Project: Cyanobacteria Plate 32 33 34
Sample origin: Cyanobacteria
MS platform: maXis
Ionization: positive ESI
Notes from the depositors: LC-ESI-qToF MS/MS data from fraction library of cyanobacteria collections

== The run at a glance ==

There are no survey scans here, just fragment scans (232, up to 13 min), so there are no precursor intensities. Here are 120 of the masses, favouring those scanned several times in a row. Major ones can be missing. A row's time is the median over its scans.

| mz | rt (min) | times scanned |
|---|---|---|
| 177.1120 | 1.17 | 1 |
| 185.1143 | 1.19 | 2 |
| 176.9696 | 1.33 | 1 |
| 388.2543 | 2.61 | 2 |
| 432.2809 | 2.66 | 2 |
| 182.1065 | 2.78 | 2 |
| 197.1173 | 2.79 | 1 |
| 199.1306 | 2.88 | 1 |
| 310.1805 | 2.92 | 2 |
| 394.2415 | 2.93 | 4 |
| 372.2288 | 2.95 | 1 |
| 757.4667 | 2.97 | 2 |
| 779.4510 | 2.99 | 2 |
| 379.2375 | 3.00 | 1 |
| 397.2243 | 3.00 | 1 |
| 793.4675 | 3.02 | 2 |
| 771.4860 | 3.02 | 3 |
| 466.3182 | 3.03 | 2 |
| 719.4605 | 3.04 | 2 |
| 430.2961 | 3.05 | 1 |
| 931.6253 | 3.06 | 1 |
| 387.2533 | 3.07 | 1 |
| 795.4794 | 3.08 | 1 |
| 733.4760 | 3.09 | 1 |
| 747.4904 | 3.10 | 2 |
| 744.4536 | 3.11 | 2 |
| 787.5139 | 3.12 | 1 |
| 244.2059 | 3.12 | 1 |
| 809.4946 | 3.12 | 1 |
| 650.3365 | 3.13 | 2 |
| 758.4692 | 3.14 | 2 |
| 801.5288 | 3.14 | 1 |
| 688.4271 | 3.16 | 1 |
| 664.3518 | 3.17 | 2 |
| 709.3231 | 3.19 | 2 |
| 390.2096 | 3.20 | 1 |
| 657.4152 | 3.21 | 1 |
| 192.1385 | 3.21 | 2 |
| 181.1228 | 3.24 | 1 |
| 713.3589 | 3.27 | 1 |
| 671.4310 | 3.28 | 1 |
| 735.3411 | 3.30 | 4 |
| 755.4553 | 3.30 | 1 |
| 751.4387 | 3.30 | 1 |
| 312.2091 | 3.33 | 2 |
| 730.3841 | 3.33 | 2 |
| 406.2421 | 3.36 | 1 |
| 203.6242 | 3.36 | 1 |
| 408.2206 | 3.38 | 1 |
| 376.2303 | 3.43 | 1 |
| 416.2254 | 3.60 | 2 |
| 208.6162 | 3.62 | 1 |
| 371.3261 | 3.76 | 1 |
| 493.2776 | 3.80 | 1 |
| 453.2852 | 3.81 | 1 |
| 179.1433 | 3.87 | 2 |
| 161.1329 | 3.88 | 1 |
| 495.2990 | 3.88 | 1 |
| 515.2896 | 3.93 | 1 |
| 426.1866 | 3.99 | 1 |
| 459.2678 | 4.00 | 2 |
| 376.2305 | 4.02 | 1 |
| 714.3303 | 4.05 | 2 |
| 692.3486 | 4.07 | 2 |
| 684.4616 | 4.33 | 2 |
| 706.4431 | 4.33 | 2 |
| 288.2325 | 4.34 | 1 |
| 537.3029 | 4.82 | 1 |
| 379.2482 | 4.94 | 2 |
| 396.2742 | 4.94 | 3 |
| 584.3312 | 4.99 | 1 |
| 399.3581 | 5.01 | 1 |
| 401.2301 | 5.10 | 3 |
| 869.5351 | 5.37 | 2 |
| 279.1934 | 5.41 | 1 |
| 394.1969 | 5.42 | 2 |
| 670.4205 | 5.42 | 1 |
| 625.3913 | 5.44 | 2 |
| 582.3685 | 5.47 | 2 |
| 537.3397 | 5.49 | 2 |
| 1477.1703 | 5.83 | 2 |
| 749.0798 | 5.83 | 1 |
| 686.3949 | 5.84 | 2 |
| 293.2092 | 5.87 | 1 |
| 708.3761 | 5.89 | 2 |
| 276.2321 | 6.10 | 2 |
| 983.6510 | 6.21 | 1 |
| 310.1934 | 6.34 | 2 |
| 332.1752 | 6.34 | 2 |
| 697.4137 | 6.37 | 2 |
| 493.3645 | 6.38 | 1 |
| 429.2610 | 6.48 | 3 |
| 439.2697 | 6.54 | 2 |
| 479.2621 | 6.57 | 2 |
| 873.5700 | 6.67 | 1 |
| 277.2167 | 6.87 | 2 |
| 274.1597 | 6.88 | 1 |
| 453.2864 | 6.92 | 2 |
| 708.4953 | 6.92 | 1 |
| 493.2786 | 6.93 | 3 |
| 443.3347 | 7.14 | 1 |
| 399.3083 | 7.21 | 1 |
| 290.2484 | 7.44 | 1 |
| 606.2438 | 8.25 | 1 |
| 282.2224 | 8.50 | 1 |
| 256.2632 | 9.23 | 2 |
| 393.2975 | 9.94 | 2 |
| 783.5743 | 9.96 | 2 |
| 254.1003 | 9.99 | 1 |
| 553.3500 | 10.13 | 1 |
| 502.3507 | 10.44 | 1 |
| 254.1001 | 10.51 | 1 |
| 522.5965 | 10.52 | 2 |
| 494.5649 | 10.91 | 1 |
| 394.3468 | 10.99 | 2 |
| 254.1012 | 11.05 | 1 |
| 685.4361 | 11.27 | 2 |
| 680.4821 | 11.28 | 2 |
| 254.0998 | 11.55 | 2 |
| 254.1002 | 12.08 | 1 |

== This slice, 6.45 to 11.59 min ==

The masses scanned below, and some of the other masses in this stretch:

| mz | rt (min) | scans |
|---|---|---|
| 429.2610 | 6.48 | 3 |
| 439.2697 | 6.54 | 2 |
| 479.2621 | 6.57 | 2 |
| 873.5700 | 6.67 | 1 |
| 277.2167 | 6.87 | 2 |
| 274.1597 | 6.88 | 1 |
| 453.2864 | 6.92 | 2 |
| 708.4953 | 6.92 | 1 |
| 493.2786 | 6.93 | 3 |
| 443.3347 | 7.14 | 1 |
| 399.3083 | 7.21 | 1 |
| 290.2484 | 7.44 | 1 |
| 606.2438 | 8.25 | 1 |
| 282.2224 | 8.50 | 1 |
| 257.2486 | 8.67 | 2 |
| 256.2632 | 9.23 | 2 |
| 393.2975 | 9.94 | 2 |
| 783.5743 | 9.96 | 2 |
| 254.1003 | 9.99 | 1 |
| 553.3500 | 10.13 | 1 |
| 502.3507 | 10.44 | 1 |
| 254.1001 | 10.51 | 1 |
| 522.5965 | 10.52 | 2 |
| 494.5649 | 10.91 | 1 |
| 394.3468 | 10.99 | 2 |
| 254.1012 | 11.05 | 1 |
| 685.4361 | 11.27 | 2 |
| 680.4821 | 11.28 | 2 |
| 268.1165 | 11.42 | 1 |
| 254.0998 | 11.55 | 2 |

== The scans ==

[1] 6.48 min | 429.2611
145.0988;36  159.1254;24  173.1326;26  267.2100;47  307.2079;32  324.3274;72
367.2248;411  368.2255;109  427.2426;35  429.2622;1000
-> Likely formula C24H38O5 ([M+Na]+, ion C24H38NaO5+).
Candidates for C24H38O5 [M+Na]+, with the chance of each:
- CC(C)(OCCO)C1CC2OC23C2CC=C4CC(O)CCC4(C)C2CC(O)C13C 0.06
- C=CC1(C)CC(OC(C)=O)C2(C)C(C)CCC3(CCC(=O)C32)C(C)C1OCOC 0.05
- C=C1C(O)C23CCC4C(C)(COC(C)=O)CCCC4(C)C2CCC1(OCOC)C3 0.05
- not listed 0.84

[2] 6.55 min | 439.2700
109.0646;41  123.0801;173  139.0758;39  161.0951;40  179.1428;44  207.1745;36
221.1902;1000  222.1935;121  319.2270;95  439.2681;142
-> Assigned product ions: 319.2270 C20H31O3+, 221.1902 C15H25O+, 123.0801 C8H11O+. Ion formula probably C24H39O7+.

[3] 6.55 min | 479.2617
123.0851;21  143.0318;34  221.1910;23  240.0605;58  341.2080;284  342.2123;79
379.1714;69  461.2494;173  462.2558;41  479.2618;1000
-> Assigned ions: 461.2494 C24H38NaO7+, 379.1714 C18H28NaO7+, 341.2080 C20H30NaO3+, 143.0318 C4H8NaO4+. Likely formula C24H40O8 ([M+Na]+, ion C24H40NaO8+).

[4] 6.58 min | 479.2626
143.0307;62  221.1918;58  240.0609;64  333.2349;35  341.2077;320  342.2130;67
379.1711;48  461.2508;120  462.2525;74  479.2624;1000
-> Neutral losses: H2O to 461.2508. Likely formula C24H40O8 ([M+Na]+, ion C24H40NaO8+).

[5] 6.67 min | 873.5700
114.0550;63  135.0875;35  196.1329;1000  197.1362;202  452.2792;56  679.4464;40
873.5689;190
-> Peaks explained: 196.1329 C11H18NO2+, 114.0550 C5H8NO2+. Ion formula probably C46H77N6O10+.

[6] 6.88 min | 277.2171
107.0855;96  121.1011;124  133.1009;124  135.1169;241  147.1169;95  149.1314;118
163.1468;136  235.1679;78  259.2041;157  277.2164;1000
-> Composition C18H29O2+; not identified further. A better scan would help confirm this.

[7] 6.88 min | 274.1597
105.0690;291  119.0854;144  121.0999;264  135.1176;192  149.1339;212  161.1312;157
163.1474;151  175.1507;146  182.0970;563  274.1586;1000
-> Composition C20H20N+; not identified further. A better scan would help confirm this.

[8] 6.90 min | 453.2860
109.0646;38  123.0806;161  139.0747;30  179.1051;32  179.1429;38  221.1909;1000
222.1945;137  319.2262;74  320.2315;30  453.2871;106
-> Ion formula probably C25H41O7+.

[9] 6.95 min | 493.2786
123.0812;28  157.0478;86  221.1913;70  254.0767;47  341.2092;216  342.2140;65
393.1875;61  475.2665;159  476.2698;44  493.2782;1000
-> Neutral losses: H2O to 475.2665. Fragments: 475.2665 C25H40NaO7+, 393.1875 C19H30NaO7+, 221.1913 C15H25O+, 157.0478 C5H10NaO4+. Likely formula C25H42O8 ([M+Na]+, ion C25H42NaO8+).
Candidates for C25H42O8 [M+Na]+, with the chance of each:
- CCCCCC(O)C=CC1C(=O)CC(O)C1CCCCCCC(=O)OC(CO)COC(C)=O 0.16
- CCCCCC(O)C=CC1C(=O)CC(O)C1CCCCCCC(=O)OCC(CO)OC(C)=O 0.13
- CCCCCC(O)C=CC1C(=O)CC(O)C1CCCCCCC(=O)OCC(O)COC(C)=O 0.10
- not listed 0.61

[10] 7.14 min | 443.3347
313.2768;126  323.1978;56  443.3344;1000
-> Composition C23H48NaO6+; not identified further. Another ion of the same compound would help confirm this.

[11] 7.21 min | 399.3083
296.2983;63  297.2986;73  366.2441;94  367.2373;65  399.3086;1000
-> Ion formula probably C26H40NO2+. The selected precursor is its M+1 isotope peak.

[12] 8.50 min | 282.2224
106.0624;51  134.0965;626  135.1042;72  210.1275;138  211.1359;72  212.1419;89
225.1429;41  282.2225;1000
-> Tentatively N-phenyl-4-(2,4,4-trimethylpentan-2-yl)aniline, CC(C)(C)CC(C)(C)c1ccc(Nc2ccccc2)cc1 (C20H27N, [M+H]+). Class: Benzene and substituted derivatives.
Candidates for C20H27N [M+H]+, with the chance of each:
- N-phenyl-4-(2,4,4-trimethylpentan-2-yl)aniline, CC(C)(C)CC(C)(C)c1ccc(Nc2ccccc2)cc1 0.57
- DBDPA, CC(C)(C)c1ccc(Nc2ccc(C(C)(C)C)cc2)cc1 0.10
- 4-(2-methylheptan-2-yl)-N-phenylaniline, CCCCCC(C)(C)c1ccc(Nc2ccccc2)cc1 0.06
- not listed 0.27

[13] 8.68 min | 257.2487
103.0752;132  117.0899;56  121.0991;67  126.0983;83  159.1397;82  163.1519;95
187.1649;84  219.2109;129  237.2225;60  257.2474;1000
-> Fragments: 117.0899 C6H13O2+, 103.0752 C5H11O2+. Likely formula C16H32O2 ([M+H]+, ion C16H33O2+).

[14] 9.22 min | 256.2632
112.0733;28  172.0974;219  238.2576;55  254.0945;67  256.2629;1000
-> Ion formula probably C16H34NO+.

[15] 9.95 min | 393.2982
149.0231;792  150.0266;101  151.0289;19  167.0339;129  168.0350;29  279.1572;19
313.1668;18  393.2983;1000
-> Likely formula C22H42O4 ([M+Na]+, ion C22H42NaO4+).

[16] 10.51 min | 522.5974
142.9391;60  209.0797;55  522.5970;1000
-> Composition C36H76N+; not identified further. A better scan would help confirm this.

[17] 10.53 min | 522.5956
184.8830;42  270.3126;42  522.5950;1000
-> Composition C36H76N+; not identified further. A better scan would help confirm this.

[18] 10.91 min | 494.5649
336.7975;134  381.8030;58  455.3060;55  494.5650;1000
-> Ion formula probably C34H72N+. A better scan would help confirm this.

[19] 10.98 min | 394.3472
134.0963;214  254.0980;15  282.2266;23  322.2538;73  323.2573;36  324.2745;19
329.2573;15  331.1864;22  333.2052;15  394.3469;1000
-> Likely DODPA, CC(C)(C)CC(C)(C)c1ccc(Nc2ccc(C(C)(C)CC(C)(C)C)cc2)cc1 (C28H43N, [M+H]+). Class: Benzene and substituted derivatives. A better scan would help confirm this.
Candidates for C28H43N [M+H]+, with the chance of each:
- DODPA, CC(C)(C)CC(C)(C)c1ccc(Nc2ccc(C(C)(C)CC(C)(C)C)cc2)cc1 0.76
- CCC(C)CC(C)(C)c1ccc(Nc2ccc(C(C)(C)CC(C)(C)C)cc2)cc1 0.05
- not listed 0.19

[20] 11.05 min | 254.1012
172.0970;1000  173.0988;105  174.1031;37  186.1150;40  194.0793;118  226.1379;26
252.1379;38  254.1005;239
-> Assigned ions: 194.0793 C8H13NNaO3+, 172.0970 C8H14NO3+. Likely formula C10H17NO5 ([M+Na]+, ion C10H17NNaO5+). Class: Carboxylic acids and derivatives.
Candidates for C10H17NO5 [M+Na]+, with the chance of each:
- 2-[acetyl(2-acetyloxyethyl)amino]ethyl acetate, CC(=O)OCCN(CCOC(C)=O)C(C)=O 0.42
- (2-acetamido-3-acetyloxybutyl) acetate, CC(=O)NC(COC(C)=O)C(C)OC(C)=O 0.04
- CC(=O)OCC(COC(C)=O)N(C)C(C)=O (in silico) 0.03
- not listed 0.51

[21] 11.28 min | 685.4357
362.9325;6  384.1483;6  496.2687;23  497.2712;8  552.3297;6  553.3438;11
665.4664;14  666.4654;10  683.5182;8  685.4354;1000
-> Ion formula probably C42H63NaO4P+. Another ion of the same compound would help confirm this.

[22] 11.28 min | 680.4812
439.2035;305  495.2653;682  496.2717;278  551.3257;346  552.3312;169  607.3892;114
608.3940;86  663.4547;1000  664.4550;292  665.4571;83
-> Neutral losses: NH3 to 663.4547. Likely Tris(2,4-di-tert-butylphenyl)phosphate, CC(C)(C)c1ccc(OP(=O)(Oc2ccc(C(C)(C)C)cc2C(C)(C)C)Oc2ccc(C(C)(C)C)cc2C(C)(C)C)c(C(C)(C)C)c1 (C42H63O4P, [M+NH4]+). Class: Organic phosphoric acids and derivatives.
Candidates for C42H63O4P [M+NH4]+, with the chance of each:
- Tris(2,4-di-tert-butylphenyl)phosphate, CC(C)(C)c1ccc(OP(=O)(Oc2ccc(C(C)(C)C)cc2C(C)(C)C)Oc2ccc(C(C)(C)C)cc2C(C)(C)C)c(C(C)(C)C)c1 0.83
- not listed 0.17

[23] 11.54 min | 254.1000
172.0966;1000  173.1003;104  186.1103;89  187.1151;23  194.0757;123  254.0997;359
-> Likely formula C10H17NO5 ([M+Na]+, ion C10H17NNaO5+). Class: Carboxylic acids and derivatives.
Candidates for C10H17NO5 [M+Na]+, with the chance of each:
- 2-[acetyl(2-acetyloxyethyl)amino]ethyl acetate, CC(=O)OCCN(CCOC(C)=O)C(C)=O 0.42
- (2-acetamido-3-acetyloxybutyl) acetate, CC(=O)NC(COC(C)=O)C(C)OC(C)=O 0.04
- CC(=O)OCC(COC(C)=O)N(C)C(C)=O (in silico) 0.03
- not listed 0.51

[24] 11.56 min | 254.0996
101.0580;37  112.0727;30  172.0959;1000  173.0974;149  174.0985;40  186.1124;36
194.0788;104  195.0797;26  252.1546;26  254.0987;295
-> Assigned ions: 194.0788 C8H13NNaO3+, 172.0959 C8H14NO3+. Likely formula C10H17NO5 ([M+Na]+, ion C10H17NNaO5+). Class: Carboxylic acids and derivatives.
Candidates for C10H17NO5 [M+Na]+, with the chance of each:
- 2-[acetyl(2-acetyloxyethyl)amino]ethyl acetate, CC(=O)OCCN(CCOC(C)=O)C(C)=O 0.42
- (2-acetamido-3-acetyloxybutyl) acetate, CC(=O)NC(COC(C)=O)C(C)OC(C)=O 0.04
- CC(=O)OCC(COC(C)=O)N(C)C(C)=O (in silico) 0.03
- not listed 0.51

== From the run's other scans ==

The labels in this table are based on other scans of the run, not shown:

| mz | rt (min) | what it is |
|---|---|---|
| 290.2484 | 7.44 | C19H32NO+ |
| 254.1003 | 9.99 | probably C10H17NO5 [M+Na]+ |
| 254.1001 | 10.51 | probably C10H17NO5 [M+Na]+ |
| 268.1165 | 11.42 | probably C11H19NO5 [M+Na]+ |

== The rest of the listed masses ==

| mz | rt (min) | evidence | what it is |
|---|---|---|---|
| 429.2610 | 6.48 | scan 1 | probably C24H38O5 [M+Na]+ |
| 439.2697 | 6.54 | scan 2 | tentatively C24H39O7+ |
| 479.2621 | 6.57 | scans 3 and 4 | probably C24H40O8 [M+Na]+ |
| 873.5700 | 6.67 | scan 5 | tentatively C46H77N6O10+ |
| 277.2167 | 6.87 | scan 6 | probably C18H29O2+ |
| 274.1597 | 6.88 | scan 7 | probably C20H20N+ |
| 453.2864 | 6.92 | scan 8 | tentatively C25H41O7+ |
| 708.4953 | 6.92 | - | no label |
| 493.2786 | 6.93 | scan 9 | probably C25H42O8 [M+Na]+ |
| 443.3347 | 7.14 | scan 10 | probably C23H48NaO6+ |
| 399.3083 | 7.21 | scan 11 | perhaps an isotope peak of C26H40NO2+ |
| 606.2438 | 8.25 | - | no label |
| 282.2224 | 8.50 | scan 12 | tentatively N-phenyl-4-(2,4,4-trimethylpentan-2-yl)aniline, C20H27N [M+H]+, usually a lab contaminant |
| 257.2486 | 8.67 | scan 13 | probably C16H32O2 [M+H]+ |
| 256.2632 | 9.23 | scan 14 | tentatively C16H34NO+ |
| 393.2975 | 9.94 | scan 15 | probably C22H42O4 [M+Na]+ |
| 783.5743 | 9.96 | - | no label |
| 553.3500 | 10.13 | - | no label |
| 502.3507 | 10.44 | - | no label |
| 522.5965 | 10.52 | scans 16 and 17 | probably C36H76N+ |
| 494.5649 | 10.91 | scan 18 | tentatively C34H72N+ |
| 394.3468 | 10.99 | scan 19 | likely DODPA, C28H43N [M+H]+, usually a lab contaminant |
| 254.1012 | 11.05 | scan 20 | probably C10H17NO5 [M+Na]+ |
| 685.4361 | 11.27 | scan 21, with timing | probably [M+Na]+ of the molecule that gives 680.4821 (likely Tris(2,4-di-tert-butylphenyl)phosphate), usually a lab contaminant |
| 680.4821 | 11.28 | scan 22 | likely Tris(2,4-di-tert-butylphenyl)phosphate, C42H63O4P [M+NH4]+, usually a lab contaminant |
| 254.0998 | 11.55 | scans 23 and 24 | probably C10H17NO5 [M+Na]+ |

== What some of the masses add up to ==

- At 11.28 min, 2 masses probably come from one molecule, likely Tris(2,4-di-tert-butylphenyl)phosphate (C42H63O4P), usually a lab contaminant: 680.4821 [M+NH4]+ and 685.4361 [M+Na]+.